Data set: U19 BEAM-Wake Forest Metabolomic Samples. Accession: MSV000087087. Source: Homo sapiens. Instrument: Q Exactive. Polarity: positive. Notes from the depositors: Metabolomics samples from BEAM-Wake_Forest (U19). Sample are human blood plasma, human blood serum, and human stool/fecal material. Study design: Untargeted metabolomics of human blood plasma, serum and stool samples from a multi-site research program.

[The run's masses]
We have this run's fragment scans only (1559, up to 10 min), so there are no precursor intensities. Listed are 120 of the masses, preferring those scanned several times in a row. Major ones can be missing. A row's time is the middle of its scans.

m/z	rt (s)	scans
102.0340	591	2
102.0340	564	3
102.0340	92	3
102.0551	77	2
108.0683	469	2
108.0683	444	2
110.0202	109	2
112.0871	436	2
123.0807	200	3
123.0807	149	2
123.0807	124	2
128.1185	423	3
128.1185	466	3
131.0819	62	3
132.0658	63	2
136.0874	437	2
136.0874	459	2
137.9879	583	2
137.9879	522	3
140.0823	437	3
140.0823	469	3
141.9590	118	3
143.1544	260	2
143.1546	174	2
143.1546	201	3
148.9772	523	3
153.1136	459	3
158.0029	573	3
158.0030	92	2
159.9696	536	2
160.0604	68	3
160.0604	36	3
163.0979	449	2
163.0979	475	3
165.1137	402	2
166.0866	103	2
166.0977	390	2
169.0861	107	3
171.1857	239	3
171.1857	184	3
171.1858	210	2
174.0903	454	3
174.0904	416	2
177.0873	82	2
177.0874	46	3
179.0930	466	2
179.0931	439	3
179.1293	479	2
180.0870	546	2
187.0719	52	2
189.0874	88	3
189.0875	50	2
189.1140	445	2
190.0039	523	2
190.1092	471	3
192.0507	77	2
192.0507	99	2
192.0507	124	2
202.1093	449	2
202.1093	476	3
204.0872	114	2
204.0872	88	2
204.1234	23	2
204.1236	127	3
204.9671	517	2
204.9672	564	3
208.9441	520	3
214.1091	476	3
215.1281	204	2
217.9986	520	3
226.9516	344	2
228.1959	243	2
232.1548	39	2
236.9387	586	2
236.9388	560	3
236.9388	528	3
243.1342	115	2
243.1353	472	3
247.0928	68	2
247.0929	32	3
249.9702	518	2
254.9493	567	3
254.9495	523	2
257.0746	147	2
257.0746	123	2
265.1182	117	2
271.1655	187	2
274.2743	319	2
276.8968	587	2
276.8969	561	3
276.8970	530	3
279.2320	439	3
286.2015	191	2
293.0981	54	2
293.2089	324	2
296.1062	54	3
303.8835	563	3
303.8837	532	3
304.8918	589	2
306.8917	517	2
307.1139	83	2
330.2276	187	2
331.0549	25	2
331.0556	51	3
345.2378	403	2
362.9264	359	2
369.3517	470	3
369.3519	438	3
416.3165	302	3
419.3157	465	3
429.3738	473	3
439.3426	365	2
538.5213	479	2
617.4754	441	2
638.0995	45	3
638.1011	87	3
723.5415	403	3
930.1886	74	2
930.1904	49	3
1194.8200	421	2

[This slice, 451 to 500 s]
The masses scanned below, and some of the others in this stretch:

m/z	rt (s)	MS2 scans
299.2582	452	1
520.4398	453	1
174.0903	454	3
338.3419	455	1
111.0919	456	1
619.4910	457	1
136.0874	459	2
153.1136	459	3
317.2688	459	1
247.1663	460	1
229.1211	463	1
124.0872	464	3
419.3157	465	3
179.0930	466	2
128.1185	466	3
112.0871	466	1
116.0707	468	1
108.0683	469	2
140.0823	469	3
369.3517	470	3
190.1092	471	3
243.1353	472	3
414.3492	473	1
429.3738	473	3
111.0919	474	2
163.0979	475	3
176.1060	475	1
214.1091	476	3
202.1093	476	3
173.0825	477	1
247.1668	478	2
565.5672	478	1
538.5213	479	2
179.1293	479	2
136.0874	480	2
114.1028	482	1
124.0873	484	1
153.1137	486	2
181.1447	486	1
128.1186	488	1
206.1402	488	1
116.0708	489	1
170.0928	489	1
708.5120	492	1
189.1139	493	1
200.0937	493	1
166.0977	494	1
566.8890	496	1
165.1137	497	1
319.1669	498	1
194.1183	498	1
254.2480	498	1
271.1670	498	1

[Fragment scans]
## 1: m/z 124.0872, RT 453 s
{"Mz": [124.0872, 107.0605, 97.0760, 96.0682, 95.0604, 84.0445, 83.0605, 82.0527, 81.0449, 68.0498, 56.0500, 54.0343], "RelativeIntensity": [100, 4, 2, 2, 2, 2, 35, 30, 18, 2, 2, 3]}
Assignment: Composition C6H10N3+; not identified further.

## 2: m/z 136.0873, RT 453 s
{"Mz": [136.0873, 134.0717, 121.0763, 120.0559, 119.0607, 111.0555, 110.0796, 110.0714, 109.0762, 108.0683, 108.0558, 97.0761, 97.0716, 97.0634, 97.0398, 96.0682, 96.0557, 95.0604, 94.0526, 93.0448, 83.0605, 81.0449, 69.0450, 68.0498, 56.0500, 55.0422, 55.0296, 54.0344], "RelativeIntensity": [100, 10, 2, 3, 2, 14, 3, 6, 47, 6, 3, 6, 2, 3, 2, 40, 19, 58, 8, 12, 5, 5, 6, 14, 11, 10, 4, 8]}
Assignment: Composition C7H10N3+; not identified further.

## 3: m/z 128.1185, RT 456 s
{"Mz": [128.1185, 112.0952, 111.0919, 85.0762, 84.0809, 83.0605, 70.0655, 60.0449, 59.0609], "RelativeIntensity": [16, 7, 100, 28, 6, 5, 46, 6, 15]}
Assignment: Composition C6H14N3+; not identified further.
Candidates for C6H13N3 [M+H]+, with the chance of each:
- 2-(2-methyl-4,5-dihydroimidazol-1-yl)ethanamine, CC1=NCCN1CCN (0.10)
- not listed (0.90)

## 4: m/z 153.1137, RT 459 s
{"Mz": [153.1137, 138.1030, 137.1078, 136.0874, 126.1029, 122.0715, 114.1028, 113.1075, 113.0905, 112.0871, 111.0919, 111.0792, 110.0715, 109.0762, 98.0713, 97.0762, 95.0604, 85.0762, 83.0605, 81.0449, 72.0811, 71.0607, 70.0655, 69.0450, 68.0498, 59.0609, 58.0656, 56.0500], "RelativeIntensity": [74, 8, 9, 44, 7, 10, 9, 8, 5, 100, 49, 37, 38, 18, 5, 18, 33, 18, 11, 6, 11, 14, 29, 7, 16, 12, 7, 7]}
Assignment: Composition C7H13N4+; not identified further.

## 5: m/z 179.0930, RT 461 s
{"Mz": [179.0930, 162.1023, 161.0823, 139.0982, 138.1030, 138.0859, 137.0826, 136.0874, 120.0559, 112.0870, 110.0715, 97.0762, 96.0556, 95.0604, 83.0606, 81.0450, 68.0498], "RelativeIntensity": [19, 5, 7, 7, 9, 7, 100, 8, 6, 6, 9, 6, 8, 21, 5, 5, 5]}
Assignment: Assigned ions: 137.0826 C6H9N4+, 95.0604 C5H7N2+. Composition C8H11N4O+; not identified further.

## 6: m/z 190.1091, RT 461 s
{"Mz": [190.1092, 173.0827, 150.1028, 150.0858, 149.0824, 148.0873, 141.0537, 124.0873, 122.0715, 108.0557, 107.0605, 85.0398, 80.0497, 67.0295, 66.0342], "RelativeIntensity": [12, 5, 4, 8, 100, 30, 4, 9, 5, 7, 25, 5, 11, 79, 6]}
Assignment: Composition C9H12N5+; not identified further.

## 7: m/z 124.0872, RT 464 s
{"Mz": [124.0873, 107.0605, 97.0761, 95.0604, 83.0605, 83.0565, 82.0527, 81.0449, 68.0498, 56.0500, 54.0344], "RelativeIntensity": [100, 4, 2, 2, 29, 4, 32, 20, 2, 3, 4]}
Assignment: Composition C6H10N3+; not identified further.

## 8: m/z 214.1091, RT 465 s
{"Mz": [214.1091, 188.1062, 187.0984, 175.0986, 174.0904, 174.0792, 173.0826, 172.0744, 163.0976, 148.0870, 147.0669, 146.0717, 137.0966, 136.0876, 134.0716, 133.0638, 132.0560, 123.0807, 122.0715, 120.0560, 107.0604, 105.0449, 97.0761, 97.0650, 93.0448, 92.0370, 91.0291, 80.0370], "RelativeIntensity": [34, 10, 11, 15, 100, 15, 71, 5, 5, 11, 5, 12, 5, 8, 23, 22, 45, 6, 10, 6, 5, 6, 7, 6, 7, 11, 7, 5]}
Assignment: Composition C11H12N5+; not identified further.

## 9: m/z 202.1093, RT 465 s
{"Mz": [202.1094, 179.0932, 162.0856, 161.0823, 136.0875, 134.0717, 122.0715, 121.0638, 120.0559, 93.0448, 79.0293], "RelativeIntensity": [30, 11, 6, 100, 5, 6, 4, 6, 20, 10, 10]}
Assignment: Composition C10H12N5+; not identified further.

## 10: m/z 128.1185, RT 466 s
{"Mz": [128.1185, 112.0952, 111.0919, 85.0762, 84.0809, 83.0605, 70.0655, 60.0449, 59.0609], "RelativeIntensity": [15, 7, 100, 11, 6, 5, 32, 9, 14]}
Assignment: Composition C6H14N3+; not identified further.
Candidates for C6H13N3 [M+H]+, with the chance of each:
- 2-(2-methyl-4,5-dihydroimidazol-1-yl)ethanamine, CC1=NCCN1CCN (0.10)
- not listed (0.90)

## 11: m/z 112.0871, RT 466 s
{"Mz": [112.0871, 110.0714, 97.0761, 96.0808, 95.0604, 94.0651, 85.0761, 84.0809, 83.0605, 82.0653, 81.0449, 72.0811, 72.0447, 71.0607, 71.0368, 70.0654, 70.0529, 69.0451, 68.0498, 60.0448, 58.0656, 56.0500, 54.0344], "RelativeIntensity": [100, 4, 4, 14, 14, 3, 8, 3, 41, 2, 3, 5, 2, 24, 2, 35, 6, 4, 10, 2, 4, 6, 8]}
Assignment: Composition C5H10N3+; not identified further.

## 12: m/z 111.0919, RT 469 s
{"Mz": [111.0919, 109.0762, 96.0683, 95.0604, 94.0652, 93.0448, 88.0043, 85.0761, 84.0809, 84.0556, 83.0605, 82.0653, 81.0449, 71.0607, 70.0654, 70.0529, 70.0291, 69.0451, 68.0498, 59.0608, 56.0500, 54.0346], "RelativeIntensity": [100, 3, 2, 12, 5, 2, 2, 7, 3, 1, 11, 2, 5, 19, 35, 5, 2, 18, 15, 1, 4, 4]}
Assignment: Composition C6H11N2+; not identified further.

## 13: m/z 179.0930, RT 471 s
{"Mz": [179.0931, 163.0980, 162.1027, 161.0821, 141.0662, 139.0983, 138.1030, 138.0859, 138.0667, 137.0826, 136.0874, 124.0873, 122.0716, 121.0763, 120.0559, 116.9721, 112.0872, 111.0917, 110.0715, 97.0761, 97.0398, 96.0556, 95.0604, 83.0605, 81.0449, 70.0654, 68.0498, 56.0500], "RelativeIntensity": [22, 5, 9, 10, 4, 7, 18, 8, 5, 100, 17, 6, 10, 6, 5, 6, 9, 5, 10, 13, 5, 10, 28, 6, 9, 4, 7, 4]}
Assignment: Composition C8H11N4O+; not identified further.

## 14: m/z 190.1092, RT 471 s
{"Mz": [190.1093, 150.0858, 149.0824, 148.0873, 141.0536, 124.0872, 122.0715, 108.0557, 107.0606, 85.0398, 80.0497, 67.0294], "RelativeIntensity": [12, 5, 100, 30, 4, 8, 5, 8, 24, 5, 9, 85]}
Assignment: Composition C9H12N5+; not identified further.

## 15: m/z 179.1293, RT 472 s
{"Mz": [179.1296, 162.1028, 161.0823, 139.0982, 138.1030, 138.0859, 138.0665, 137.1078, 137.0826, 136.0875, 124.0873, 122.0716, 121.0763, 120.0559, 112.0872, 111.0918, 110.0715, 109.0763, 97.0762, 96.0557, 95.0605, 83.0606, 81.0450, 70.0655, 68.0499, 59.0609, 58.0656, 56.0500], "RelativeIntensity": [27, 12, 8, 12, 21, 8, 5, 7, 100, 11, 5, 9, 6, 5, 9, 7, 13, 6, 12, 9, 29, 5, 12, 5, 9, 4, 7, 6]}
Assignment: Assigned product ions: 137.0826 C6H9N4+, 95.0605 C5H7N2+. Composition C9H15N4+; not identified further.

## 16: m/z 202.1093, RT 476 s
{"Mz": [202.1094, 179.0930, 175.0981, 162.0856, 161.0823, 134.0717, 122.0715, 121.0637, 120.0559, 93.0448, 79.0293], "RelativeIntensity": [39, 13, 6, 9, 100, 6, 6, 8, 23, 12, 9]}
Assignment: Fragment formulas: 161.0823 C8H9N4+, 134.0717 C7H8N3+, 122.0715 C6H8N3+, 120.0559 C6H6N3+, 93.0448 C5H5N2+, 79.0293 C4H3N2+. Composition C10H12N5+; not identified further.

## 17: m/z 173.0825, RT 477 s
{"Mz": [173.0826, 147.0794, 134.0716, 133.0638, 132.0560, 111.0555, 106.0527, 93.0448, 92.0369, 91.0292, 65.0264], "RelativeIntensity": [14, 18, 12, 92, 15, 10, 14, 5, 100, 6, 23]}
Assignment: Composition C9H9N4+; not identified further. Possibly formed in the source.

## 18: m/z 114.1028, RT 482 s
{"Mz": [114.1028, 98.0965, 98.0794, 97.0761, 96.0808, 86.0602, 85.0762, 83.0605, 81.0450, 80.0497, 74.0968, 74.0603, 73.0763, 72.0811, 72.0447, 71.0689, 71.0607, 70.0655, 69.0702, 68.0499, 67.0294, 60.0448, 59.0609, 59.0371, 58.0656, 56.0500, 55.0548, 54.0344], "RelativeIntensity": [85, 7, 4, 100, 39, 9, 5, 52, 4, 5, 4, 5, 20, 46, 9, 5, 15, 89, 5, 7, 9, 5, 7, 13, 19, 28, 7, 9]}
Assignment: Composition C5H12N3+; not identified further.

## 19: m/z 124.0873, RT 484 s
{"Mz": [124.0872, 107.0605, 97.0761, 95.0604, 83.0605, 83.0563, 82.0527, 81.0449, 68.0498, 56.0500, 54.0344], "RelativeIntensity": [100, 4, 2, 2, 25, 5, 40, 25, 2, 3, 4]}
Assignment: Composition C6H10N3+; not identified further.

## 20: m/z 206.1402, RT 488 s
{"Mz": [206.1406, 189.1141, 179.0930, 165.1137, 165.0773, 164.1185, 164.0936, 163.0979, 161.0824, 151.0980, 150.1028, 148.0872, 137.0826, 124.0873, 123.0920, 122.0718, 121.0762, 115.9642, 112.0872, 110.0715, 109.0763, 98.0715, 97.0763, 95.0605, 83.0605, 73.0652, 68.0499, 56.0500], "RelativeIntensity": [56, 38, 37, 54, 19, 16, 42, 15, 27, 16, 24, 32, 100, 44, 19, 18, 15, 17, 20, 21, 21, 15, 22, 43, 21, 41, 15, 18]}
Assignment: Tentative composition C10H16N5+.

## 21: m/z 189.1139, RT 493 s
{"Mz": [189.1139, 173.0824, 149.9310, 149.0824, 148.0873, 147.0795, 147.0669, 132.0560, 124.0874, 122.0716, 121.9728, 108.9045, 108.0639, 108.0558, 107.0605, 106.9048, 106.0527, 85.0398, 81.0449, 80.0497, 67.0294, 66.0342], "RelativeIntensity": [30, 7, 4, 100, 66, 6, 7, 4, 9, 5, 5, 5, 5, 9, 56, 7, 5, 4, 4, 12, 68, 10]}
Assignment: Tentative composition C10H13N4+.

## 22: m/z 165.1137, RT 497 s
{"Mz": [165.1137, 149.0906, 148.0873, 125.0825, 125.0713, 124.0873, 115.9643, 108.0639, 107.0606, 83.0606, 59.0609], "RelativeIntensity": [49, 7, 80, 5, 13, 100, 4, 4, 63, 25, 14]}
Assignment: Peaks explained: 148.0873 C8H10N3+, 124.0873 C6H10N3+, 107.0606 C6H7N2+, 83.0606 C4H7N2+. Composition C8H13N4+; not identified further.

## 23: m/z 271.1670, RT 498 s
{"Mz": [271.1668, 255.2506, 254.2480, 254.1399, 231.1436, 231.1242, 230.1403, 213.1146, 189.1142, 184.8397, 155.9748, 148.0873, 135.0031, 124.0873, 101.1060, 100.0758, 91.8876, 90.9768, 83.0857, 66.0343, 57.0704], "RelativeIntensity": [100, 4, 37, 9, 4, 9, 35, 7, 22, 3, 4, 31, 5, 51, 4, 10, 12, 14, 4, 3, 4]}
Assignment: Composition C14H19N6+; not identified further. Another ion of the same compound would help confirm this.

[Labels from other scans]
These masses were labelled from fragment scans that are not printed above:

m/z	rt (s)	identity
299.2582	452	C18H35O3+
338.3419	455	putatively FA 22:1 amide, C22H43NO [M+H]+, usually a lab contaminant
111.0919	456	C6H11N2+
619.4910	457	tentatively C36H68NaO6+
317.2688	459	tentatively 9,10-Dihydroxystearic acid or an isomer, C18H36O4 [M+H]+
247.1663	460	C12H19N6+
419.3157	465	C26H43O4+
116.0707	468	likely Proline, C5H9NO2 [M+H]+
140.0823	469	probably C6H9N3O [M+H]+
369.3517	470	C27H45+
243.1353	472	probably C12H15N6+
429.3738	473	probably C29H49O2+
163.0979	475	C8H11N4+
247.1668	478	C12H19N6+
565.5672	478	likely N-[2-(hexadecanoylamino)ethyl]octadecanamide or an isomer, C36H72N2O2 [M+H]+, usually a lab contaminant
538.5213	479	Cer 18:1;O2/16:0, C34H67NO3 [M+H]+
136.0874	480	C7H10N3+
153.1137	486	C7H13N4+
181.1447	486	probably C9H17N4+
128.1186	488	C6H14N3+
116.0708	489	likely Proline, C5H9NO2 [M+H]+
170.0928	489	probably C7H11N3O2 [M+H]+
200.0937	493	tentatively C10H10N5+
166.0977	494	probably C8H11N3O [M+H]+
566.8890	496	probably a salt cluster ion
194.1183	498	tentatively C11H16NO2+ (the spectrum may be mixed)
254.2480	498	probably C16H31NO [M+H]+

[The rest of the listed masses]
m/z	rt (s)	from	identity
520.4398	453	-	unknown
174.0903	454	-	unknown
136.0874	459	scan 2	C7H10N3+
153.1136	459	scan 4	C7H13N4+
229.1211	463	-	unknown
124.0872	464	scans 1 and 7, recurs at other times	C6H10N3+ (perhaps background, or a peak's tail)
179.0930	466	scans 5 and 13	C8H11N4O+
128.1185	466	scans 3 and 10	C6H14N3+
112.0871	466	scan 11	C5H10N3+
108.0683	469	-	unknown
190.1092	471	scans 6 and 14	C9H12N5+
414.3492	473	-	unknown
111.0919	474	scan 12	C6H11N2+
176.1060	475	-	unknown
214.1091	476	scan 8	C11H12N5+
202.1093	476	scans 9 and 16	C10H12N5+
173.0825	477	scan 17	probably C9H9N4+
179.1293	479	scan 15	C9H15N4+
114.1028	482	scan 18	C5H12N3+
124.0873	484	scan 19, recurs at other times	C6H10N3+ (perhaps background, or a peak's tail)
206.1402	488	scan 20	tentatively C10H16N5+
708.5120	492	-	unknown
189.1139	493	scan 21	tentatively C10H13N4+
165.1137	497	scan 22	C8H13N4+
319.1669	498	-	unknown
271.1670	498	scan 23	probably C14H19N6+